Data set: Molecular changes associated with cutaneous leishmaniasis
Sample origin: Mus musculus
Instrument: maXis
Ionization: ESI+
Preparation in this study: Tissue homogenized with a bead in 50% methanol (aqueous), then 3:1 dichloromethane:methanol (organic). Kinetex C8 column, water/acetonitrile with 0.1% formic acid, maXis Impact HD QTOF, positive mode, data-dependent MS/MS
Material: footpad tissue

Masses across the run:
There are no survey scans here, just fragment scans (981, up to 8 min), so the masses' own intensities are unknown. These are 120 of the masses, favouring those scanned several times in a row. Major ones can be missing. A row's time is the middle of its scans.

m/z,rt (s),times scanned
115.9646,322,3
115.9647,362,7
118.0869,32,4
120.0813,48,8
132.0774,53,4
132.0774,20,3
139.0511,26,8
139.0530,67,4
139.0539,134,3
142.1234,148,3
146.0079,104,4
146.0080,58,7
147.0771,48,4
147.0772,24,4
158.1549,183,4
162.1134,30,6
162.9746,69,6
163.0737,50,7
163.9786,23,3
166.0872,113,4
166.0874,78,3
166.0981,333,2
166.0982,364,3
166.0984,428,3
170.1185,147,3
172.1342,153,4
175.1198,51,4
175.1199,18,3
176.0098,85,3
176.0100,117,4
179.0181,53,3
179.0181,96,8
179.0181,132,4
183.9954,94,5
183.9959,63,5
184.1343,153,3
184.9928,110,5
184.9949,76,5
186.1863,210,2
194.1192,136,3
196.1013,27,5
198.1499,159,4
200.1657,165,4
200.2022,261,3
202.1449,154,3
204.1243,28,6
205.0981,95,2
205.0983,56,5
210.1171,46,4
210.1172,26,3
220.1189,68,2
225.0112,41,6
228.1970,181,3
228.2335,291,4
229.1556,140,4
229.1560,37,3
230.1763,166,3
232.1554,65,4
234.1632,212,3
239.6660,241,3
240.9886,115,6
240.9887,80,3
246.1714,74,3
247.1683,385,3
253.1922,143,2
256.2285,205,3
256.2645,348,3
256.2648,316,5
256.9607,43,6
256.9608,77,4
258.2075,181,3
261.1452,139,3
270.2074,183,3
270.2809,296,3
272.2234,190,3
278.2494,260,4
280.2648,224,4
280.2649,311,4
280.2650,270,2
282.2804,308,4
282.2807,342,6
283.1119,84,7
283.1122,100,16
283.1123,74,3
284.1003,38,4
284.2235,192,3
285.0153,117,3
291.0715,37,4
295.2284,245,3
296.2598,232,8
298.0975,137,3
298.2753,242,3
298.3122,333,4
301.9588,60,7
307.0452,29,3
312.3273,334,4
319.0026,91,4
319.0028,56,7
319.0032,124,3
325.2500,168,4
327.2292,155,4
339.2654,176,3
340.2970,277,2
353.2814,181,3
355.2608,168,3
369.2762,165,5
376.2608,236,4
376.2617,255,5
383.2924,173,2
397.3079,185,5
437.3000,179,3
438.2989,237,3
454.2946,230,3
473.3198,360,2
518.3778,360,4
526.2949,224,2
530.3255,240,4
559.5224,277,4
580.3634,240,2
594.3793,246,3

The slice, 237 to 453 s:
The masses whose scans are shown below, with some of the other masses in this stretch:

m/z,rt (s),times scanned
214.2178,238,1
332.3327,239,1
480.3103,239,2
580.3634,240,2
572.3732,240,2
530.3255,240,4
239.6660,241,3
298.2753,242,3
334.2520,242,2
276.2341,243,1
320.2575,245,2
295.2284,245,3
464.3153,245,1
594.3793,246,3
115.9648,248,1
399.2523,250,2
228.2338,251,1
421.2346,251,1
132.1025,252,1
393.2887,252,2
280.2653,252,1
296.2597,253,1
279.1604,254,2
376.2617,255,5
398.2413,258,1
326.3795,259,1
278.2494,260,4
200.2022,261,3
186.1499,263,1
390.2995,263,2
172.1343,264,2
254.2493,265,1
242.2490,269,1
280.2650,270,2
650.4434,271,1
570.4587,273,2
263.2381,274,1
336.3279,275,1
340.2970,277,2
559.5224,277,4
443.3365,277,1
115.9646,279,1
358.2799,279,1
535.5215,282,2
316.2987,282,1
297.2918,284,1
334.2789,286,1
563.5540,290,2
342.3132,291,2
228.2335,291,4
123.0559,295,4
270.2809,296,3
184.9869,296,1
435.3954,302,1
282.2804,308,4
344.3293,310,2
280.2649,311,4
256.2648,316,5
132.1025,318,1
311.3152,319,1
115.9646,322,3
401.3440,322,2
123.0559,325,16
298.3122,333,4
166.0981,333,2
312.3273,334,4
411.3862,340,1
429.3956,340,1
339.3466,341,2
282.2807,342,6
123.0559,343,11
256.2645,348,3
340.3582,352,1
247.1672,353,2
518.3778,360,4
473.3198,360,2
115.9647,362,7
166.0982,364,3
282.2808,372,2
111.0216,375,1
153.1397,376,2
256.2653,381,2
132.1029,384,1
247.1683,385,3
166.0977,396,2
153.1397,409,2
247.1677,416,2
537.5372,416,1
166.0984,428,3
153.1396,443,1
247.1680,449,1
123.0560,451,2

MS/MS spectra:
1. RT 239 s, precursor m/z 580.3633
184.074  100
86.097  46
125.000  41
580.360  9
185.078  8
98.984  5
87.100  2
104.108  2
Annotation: C28H55NO9P+; most likely C28H54NO9P as [M+H]+. No structure assigned. Estimated probability 0.93. Likely class: Glycerophospholipids.
Assigned peaks: 580.360 = C28H55NO9P+ precursor | 125.000 = C2H6O4P+ | 98.984 = H4O4P+ | 86.097 = C5H12N+

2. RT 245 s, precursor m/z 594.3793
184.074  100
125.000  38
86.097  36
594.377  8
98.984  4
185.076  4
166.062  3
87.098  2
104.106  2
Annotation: Likely the lipid PC 21:1;O (C29H57NO9P, [M]+). This scan alone may not settle the call. Estimated probability 0.72.
Assigned peaks: 594.377 = C29H57NO9P+ precursor | 184.074 = C5H15NO4P+ | 125.000 = C2H6O4P+ | 98.984 = H4O4P+ | 86.097 = C5H12N+

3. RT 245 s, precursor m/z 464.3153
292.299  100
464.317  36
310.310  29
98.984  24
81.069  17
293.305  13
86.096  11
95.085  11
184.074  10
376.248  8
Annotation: Likely the lipid LPE O-18:2 (C23H46NO6P, [M+H]+). Estimated probability 0.82.
Assigned peaks: 464.317 = C23H47NO6P+ precursor | 310.310 = C20H40NO+ | 292.299 = C20H38N+ | 184.074 = C5H15NO4P+ | 98.984 = H4O4P+ | 95.085 = C7H11+ | 86.096 = C5H12N+ | 81.069 = C6H9+

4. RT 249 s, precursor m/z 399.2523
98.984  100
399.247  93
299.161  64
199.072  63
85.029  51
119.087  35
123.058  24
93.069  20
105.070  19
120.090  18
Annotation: [M+H]+ of C18H39O7P; best candidate, uncertain: Tri(butoxyethyl)phosphate, CCCCOCCOP(=O)(OCCOCCCC)OCCOCCCC. Estimated probability 0.57. Likely class: Organic phosphoric acids and derivatives.
Assigned peaks: 399.247 = C18H40O7P+ precursor | 299.161 = C12H28O6P+ | 199.072 = C6H16O5P+ | 119.087 = C9H11+ | 105.070 = C8H9+ | 98.984 = H4O4P+ | 93.069 = C7H9+ | 85.029 = C4H5O2+
Chance of each structure for C18H39O7P [M+H]+: 0.57 Tri(butoxyethyl)phosphate, CCCCOCCOP(=O)(OCCOCCCC)OCCOCCCC | 0.43 other

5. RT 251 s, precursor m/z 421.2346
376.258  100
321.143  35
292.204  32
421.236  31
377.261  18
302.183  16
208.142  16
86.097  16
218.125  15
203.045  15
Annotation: Elutes with scan 4, and the two masses fit one molecule, C18H39O7P, as [M+H]+ there and [M+Na]+ here. Without that clue: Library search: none. No confident formula. By mass alone: 86.097 C5H12N+.

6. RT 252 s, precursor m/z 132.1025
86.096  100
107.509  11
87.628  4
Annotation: C6H14NO2+; most likely C6H13NO2 as [M+H]+. No structure assigned. This scan alone may not settle the call. Estimated probability 0.92.
Assigned peaks: 86.096 = C5H12N+ loss of CH2O2

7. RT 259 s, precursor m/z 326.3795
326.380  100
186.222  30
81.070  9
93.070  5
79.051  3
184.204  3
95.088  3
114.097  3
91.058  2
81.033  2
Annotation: [M]+ of C22H48N; a weak lead is Didecyl-dimethylammonium, CCCCCCCCCC[N+](C)(C)CCCCCCCCCC or something close to it. Estimated probability 0.61.
Assigned peaks: 326.380 = C22H48N+ precursor | 186.222 = C12H28N+ | 184.204 = C12H26N+

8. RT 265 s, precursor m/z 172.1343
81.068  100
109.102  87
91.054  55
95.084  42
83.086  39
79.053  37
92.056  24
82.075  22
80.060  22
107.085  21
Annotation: C9H18NO2+; most likely C9H14O2 as [M+NH4]+. No structure assigned. This scan alone may not settle the call. Estimated probability 0.89.
Assigned peaks: 109.102 = C8H13+ loss of CH5NO2 | 107.085 = C8H11+ | 95.084 = C7H11+ loss of C2H7NO2 | 91.054 = C7H7+ | 83.086 = C6H11+ loss of C3H7NO2 | 79.053 = C6H7+

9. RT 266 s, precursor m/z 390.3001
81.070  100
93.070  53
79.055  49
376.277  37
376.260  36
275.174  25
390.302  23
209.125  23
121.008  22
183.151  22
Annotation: Tentative composition C24H40NO3+. Some main peaks are unassigned, so the spectrum may be mixed.

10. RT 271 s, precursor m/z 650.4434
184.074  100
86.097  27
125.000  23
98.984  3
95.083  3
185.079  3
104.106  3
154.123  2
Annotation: A weak lead: PC 25:1;O, C33H65NO9P, [M]+. Estimated probability 0.70.
Assigned peaks: 125.000 = C2H6O4P+ | 86.097 = C5H12N+

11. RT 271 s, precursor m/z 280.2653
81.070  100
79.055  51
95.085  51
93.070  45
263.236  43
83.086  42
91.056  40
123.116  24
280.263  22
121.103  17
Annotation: Ion formula C18H34NO+; adduct and structure open. Estimated probability 0.99.
Assigned peaks: 280.263 = C18H34NO+ precursor | 263.236 = C18H31O+ loss of NH3 | 123.116 = C9H15+ | 121.103 = C9H13+ | 95.085 = C7H11+ | 93.070 = C7H9+ | 91.056 = C7H7+ | 83.086 = C6H11+ | 81.070 = C6H9+ | 79.055 = C6H7+

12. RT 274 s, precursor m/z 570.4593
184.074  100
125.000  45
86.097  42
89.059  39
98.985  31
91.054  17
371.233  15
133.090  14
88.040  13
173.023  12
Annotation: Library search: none. No confident formula. By mass alone: 89.059 C4H9O2+, 88.040 C3H6NO2+, 86.097 C5H12N+.

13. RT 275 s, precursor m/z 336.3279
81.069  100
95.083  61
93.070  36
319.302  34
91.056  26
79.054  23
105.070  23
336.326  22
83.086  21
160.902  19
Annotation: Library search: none. No confident formula. Neutral losses: NH3 to 319.302. By mass alone: 83.086 C6H11+.

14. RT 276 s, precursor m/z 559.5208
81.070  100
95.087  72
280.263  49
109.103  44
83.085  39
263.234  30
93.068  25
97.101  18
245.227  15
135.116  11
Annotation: A weak lead: FA 18:2 amide, C18H33NO, [2M+H]+. This ion alone may not settle the call. Estimated probability 0.54.
Assigned peaks: 280.263 = C18H34NO+ | 245.227 = C18H29+ | 135.116 = C10H15+ | 109.103 = C8H13+ | 97.101 = C7H13+ | 95.087 = C7H11+ | 93.068 = C7H9+ | 83.085 = C6H11+ | 81.070 = C6H9+

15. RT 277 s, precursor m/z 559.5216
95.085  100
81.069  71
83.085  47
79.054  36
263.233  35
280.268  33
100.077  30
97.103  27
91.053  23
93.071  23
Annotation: A weak lead: FA 18:2 amide, C18H33NO, [2M+H]+. This ion alone may not settle the call. Estimated probability 0.59.
Assigned peaks: 100.077 = C5H10NO+ | 97.103 = C7H13+ | 95.085 = C7H11+ | 93.071 = C7H9+ | 91.053 = C7H7+ | 83.085 = C6H11+ | 81.069 = C6H9+ | 79.054 = C6H7+

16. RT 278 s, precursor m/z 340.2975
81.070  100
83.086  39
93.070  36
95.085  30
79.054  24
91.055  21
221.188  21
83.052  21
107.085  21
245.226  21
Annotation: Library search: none. Ranked ion formulas (unconfirmed): C19H38N3O2+, score 0.16; C24H38N+, score 0.10. By mass alone: 83.086 C6H11+.

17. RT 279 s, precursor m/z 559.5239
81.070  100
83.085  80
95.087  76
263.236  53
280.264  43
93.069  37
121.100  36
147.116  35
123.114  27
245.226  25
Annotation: Tentative composition C36H67N2O2+. This ion alone may not settle the call. Estimated probability 0.70.
Assigned peaks: 280.264 = C18H34NO+ | 263.236 = C18H31O+ | 245.226 = C18H29+ | 147.116 = C11H15+ | 121.100 = C9H13+ | 95.087 = C7H11+ | 93.069 = C7H9+ | 83.085 = C6H11+ | 81.070 = C6H9+

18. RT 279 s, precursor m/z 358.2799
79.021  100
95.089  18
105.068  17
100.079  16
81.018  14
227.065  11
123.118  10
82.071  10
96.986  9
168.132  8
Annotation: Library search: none. No confident formula. By mass alone: 123.118 C9H15+.

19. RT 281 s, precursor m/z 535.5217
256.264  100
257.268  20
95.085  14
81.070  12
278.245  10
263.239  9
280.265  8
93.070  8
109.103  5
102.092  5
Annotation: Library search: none. Ranked ion formulas (unconfirmed): C34H67N2O2+, score 0.65. Assuming C34H67N2O2+: assigned ions: 280.265 C18H34NO+, 278.245 C18H32NO+, 263.239 C18H31O+, 256.264 C16H34NO+, 109.103 C8H13+, 102.092 C5H12NO+, 95.085 C7H11+, 93.070 C7H9+, 81.070 C6H9+.

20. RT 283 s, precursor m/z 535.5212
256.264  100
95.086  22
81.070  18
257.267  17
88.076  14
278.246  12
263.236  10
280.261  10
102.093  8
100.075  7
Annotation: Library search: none. Ranked ion formulas (unconfirmed): C34H67N2O2+, score 0.71. Assuming C34H67N2O2+: fragments: 280.261 C18H34NO+, 278.246 C18H32NO+, 263.236 C18H31O+, 256.264 C16H34NO+, 102.093 C5H12NO+, 100.075 C5H10NO+, 95.086 C7H11+, 88.076 C4H10NO+, 81.070 C6H9+.

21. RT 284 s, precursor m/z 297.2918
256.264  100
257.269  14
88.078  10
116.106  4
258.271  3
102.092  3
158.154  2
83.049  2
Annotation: Tentative composition C18H37N2O+. Estimated probability 0.86.
Assigned peaks: 256.264 = C16H34NO+ loss of C2H3N | 88.078 = C4H10NO+

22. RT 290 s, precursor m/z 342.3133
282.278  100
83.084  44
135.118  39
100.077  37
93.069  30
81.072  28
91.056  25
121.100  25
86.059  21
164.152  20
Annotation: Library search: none. Ranked ion formulas (unconfirmed): C19H40N3O2+, score 0.09. By mass alone: 135.118 C10H15+, 86.059 C4H8NO+, 83.084 C6H11+, 81.072 C6H9+.

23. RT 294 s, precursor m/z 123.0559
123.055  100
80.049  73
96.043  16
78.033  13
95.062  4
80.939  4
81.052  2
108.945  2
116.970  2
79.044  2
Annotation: C6H6N2O, seen as [M+H]+; assigned to Nicotinamide, NC(=O)c1cccnc1. Estimated probability 0.91.
Assigned peaks: 123.055 = C6H7N2O+ precursor | 96.043 = C5H6NO+ loss of HCN | 95.062 = C5H7N2+ loss of CO | 80.049 = C5H6N+ loss of HNCO | 78.033 = C5H4N+ loss of CH3NO
Chance of each structure for C6H6N2O [M+H]+: 0.91 Nicotinamide, NC(=O)c1cccnc1 | 0.09 other

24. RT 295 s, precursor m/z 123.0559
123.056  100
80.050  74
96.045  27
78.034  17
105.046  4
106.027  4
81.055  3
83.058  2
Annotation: C6H6N2O, seen as [M+H]+; assigned to Nicotinamide, NC(=O)c1cccnc1. Estimated probability 0.91.
Assigned peaks: 123.056 = C6H7N2O+ precursor | 106.027 = C6H4NO+ loss of NH3 | 105.046 = C6H5N2+ loss of H2O | 96.045 = C5H6NO+ loss of HCN | 80.050 = C5H6N+ loss of HNCO | 78.034 = C5H4N+ loss of CH3NO
Chance of each structure for C6H6N2O [M+H]+: 0.91 Nicotinamide, NC(=O)c1cccnc1 | 0.09 other

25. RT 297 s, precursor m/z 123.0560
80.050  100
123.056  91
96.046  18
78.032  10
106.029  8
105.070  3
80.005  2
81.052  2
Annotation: C6H6N2O, seen as [M+H]+; assigned to Nicotinamide, NC(=O)c1cccnc1. Estimated probability 0.90.
Assigned peaks: 123.056 = C6H7N2O+ precursor | 106.029 = C6H4NO+ loss of NH3 | 96.046 = C5H6NO+ loss of HCN | 80.050 = C5H6N+ loss of HNCO | 78.032 = C5H4N+ loss of CH3NO
Chance of each structure for C6H6N2O [M+H]+: 0.90 Nicotinamide, NC(=O)c1cccnc1 | 0.10 other

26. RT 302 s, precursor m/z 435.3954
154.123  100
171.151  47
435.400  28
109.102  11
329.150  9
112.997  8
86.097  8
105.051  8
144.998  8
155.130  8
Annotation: Tentative composition C27H51N2O2+. Estimated probability 0.60.
Assigned peaks: 435.400 = C27H51N2O2+ precursor | 171.151 = C9H19N2O+ | 154.123 = C9H16NO+ | 109.102 = C8H13+ | 86.097 = C5H12N+

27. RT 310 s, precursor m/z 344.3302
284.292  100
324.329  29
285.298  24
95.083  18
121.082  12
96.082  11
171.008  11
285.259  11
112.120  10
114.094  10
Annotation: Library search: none. No confident formula. Neutral losses: C3H9N to 285.259. By mass alone: 96.082 C6H10N+.

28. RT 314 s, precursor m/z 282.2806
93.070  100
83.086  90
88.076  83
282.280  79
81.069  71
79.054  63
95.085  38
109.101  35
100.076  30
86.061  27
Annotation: C18H36NO+; most likely C18H35NO as [M+H]+. No structure assigned. Estimated probability 0.92.
Assigned peaks: 282.280 = C18H36NO+ precursor | 109.101 = C8H13+ | 100.076 = C5H10NO+ | 95.085 = C7H11+ | 93.070 = C7H9+ | 88.076 = C4H10NO+ | 86.061 = C4H8NO+ | 83.086 = C6H11+ | 81.069 = C6H9+ | 79.054 = C6H7+

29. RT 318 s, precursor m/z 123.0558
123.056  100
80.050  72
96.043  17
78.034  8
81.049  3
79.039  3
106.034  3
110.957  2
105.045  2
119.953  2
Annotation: C6H6N2O, seen as [M+H]+; assigned to Nicotinamide, NC(=O)c1cccnc1. Estimated probability 0.90.
Assigned peaks: 123.056 = C6H7N2O+ precursor | 96.043 = C5H6NO+ loss of HCN | 80.050 = C5H6N+ loss of HNCO | 78.034 = C5H4N+ loss of CH3NO
Chance of each structure for C6H6N2O [M+H]+: 0.90 Nicotinamide, NC(=O)c1cccnc1 | 0.10 other

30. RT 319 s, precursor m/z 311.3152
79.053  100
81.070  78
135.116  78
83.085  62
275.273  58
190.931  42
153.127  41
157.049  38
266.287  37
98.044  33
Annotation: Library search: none. No confident formula. By mass alone: 83.085 C6H11+.

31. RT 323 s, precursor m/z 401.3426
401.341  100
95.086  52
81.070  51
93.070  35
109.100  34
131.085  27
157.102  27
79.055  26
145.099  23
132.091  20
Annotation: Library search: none. No confident formula.

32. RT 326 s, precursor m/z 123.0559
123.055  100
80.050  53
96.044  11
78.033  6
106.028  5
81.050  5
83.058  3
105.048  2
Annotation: C6H6N2O, seen as [M+H]+; assigned to Nicotinamide, NC(=O)c1cccnc1. Estimated probability 0.90. Likely class: Pyridines and derivatives.
Assigned peaks: 123.055 = C6H7N2O+ precursor | 106.028 = C6H4NO+ loss of NH3 | 96.044 = C5H6NO+ loss of HCN | 80.050 = C5H6N+ loss of HNCO | 78.033 = C5H4N+ loss of CH3NO
Chance of each structure for C6H6N2O [M+H]+: 0.90 Nicotinamide, NC(=O)c1cccnc1 | 0.10 other

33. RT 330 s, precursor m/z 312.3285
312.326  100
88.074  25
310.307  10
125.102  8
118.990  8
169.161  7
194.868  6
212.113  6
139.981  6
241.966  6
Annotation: Tentative composition C20H42NO+. This scan alone may not settle the call.

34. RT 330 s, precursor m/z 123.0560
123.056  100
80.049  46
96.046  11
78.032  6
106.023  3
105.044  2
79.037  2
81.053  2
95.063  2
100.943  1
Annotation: Putatively Nicotinamide (C6H6N2O, [M+H]+): NC(=O)c1cccnc1 The spectrum does not separate it from Isonicotinamide (NC(=O)c1ccncc1).
Assigned peaks: 123.056 = C6H7N2O+ precursor | 96.046 = C5H6NO+ loss of HCN | 80.049 = C5H6N+ loss of HNCO

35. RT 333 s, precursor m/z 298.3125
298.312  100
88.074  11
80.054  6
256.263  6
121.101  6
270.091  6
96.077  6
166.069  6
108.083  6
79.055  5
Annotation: Tentative composition C19H40NO+. This scan alone may not settle the call.

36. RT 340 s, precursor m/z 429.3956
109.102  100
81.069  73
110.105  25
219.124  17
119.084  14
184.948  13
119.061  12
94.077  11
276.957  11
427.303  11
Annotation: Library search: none. Ranked ion formulas (unconfirmed): C26H53O4+, score 0.53. Top candidate: [M+H]+ of C26H52O4. Assuming C26H53O4+: assigned product ions: 119.084 C9H11+, 109.102 C8H13+, 81.069 C6H9+.

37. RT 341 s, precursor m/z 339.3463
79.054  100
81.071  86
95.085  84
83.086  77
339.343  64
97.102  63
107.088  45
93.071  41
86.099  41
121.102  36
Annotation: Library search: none. No confident formula. By mass alone: 97.102 C7H13+, 93.071 C7H9+, 83.086 C6H11+, 81.071 C6H9+.

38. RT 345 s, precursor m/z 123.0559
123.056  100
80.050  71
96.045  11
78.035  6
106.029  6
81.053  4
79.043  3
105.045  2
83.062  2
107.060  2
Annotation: C6H6N2O, seen as [M+H]+; assigned to Nicotinamide, NC(=O)c1cccnc1. Estimated probability 0.90.
Assigned peaks: 123.056 = C6H7N2O+ precursor | 106.029 = C6H4NO+ loss of NH3 | 96.045 = C5H6NO+ loss of HCN | 80.050 = C5H6N+ loss of HNCO | 78.035 = C5H4N+ loss of CH3NO
Chance of each structure for C6H6N2O [M+H]+: 0.90 Nicotinamide, NC(=O)c1cccnc1 | 0.10 other

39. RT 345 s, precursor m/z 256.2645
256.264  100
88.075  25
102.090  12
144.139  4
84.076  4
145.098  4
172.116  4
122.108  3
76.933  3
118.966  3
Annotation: C16H34NO+; most likely C16H33NO as [M+H]+. No structure assigned. Estimated probability 0.88.
Assigned peaks: 256.264 = C16H34NO+ precursor | 144.139 = C8H18NO+ | 102.090 = C5H12NO+ | 88.075 = C4H10NO+
Chance of each structure for C16H33NO [M+H]+: 0.16 Palmitamide, CCCCCCCCCCCCCCCC(N)=O | 0.07 N-tetradecylacetamide, CCCCCCCCCCCCCCNC(C)=O | 0.03 6-methyl-N-octylheptanamide, CCCCCCCCNC(=O)CCCCC(C)C | 0.74 other

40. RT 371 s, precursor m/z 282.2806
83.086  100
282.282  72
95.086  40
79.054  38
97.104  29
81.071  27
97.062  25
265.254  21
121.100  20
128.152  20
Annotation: Tentative composition C18H36NO+. Estimated probability 0.84.
Assigned peaks: 282.282 = C18H36NO+ precursor | 265.254 = C18H33O+ loss of NH3 | 121.100 = C9H13+ | 95.086 = C7H11+ | 83.086 = C6H11+ | 81.071 = C6H9+ | 79.054 = C6H7+

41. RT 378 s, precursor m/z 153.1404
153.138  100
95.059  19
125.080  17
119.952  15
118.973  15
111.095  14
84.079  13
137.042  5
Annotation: Tentative composition C9H17N2+. This scan alone may not settle the call.

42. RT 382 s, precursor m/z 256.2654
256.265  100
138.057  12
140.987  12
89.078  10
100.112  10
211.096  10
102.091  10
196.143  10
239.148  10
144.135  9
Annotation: Tentative composition C16H34NO+. This scan alone may not settle the call.

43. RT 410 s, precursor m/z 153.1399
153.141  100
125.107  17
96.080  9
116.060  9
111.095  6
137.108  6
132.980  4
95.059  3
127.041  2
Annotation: Ion formula C9H17N2+; adduct and structure open. This scan alone may not settle the call. Estimated probability 0.93.
Assigned peaks: 153.141 = C9H17N2+ precursor | 137.108 = C8H13N2+ loss of CH4 | 125.107 = C7H13N2+ loss of C2H4 | 96.080 = C6H10N+ loss of C3H7N | 95.059 = C5H7N2+ loss of C4H10

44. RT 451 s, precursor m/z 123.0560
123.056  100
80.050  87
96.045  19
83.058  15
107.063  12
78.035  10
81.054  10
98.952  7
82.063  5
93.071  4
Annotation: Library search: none. Ranked ion formulas (unconfirmed): C6H7N2O+, score 0.41. Neutral losses: HCN to 96.045, HNCO to 80.050, CH3NO to 78.035. By mass alone: 80.050 C5H6N+.

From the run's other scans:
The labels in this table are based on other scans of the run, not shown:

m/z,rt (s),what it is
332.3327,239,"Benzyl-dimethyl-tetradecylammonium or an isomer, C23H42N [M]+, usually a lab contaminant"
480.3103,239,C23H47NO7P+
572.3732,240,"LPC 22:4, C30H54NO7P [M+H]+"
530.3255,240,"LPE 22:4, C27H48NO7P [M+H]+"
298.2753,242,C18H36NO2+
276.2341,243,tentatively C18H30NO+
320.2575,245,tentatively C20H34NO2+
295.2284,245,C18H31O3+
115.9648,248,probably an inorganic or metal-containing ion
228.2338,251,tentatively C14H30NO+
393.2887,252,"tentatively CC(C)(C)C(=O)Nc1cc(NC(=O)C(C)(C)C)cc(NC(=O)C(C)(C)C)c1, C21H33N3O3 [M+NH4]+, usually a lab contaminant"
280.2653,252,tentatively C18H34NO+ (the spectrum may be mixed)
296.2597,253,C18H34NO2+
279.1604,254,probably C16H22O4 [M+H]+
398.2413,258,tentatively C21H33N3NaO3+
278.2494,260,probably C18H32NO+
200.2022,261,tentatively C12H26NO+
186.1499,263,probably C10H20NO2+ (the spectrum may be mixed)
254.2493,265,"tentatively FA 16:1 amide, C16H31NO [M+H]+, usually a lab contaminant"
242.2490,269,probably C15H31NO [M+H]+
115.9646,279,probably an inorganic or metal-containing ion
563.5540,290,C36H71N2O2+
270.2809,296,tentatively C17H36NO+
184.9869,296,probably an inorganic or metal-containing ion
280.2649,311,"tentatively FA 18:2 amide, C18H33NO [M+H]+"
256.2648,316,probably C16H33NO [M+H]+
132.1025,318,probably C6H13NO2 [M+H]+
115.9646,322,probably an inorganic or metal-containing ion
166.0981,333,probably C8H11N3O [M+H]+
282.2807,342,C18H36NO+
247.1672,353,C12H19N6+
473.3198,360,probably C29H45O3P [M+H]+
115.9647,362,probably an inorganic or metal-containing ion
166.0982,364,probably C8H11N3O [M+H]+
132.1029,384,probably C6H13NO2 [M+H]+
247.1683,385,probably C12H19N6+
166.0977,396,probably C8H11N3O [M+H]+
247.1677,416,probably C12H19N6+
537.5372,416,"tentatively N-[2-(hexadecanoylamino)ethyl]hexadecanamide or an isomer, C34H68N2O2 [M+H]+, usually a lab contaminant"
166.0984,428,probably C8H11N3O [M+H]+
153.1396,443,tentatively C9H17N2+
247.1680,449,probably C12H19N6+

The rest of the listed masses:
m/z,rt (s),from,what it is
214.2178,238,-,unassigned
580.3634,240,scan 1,probably C28H54NO9P [M+H]+
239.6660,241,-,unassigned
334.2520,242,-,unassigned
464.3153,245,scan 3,"likely LPE O-18:2, C23H46NO6P [M+H]+"
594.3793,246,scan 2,"likely PC 21:1;O, C29H57NO9P [M]+"
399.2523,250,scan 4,"tentatively Tri(butoxyethyl)phosphate, C18H39O7P [M+H]+, usually a lab contaminant"
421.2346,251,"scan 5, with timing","probably [M+Na]+ of the molecule that gives 399.2523 (tentatively Tri(butoxyethyl)phosphate), usually a lab contaminant"
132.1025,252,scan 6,probably C6H13NO2 [M+H]+
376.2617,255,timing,"probably [M+H]+ of the molecule that gives 393.2887 (C21H33N3O3), usually a lab contaminant"
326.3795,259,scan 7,"tentatively Didecyl-dimethylammonium or an isomer, C22H48N [M]+, usually a lab contaminant"
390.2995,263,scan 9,tentatively C24H40NO3+ (the spectrum may be mixed)
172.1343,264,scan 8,probably C9H14O2 [M+NH4]+
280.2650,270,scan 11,C18H34NO+
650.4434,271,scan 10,"tentatively PC 25:1;O, C33H65NO9P [M]+"
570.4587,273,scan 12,unassigned
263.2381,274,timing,probably [M+H-NH3]+ of the molecule that gives 559.5224 (tentatively FA 18:2 amide)
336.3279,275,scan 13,unassigned
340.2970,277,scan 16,unassigned
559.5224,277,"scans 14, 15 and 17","tentatively FA 18:2 amide, C18H33NO [2M+H]+"
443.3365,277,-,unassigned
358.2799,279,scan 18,unassigned
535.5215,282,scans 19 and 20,unassigned
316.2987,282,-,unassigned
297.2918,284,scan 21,tentatively C18H37N2O+
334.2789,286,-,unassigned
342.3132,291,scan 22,unassigned
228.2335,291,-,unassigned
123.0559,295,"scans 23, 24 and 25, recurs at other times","Nicotinamide, C6H6N2O [M+H]+ (perhaps background, or a peak's tail)"
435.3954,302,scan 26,tentatively C27H51N2O2+
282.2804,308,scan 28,probably C18H35NO [M+H]+
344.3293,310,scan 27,unassigned
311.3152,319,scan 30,unassigned
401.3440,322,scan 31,unassigned
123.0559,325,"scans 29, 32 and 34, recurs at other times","Nicotinamide, C6H6N2O [M+H]+ (perhaps background, or a peak's tail)"
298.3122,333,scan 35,tentatively C19H40NO+
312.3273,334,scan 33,tentatively C20H42NO+
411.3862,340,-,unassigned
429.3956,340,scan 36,unassigned
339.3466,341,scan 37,unassigned
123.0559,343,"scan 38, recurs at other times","Nicotinamide, C6H6N2O [M+H]+ (perhaps background, or a peak's tail)"
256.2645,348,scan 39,probably C16H33NO [M+H]+
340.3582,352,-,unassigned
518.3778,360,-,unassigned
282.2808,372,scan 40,tentatively C18H36NO+
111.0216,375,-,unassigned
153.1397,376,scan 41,tentatively C9H17N2+
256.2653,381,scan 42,tentatively C16H34NO+
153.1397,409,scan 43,probably C9H17N2+
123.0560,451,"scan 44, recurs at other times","unassigned (perhaps background, or a peak's tail)"

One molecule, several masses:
- At 250 s, 2 masses probably come from one molecule, tentatively Tri(butoxyethyl)phosphate (C18H39O7P), usually a lab contaminant: 399.2523 [M+H]+ and 421.2346 [M+Na]+.
- At 252 s, 2 masses probably come from one molecule, tentatively CC(C)(C)C(=O)Nc1cc(NC(=O)C(C)(C)C)cc(NC(=O)C(C)(C)C)c1 (C21H33N3O3), usually a lab contaminant: 393.2887 [M+NH4]+ and 376.2617 [M+H]+.
- At 277 s, 2 masses probably come from one molecule, tentatively FA 18:2 amide (C18H33NO): 559.5224 [2M+H]+ and 263.2381 [M+H-NH3]+.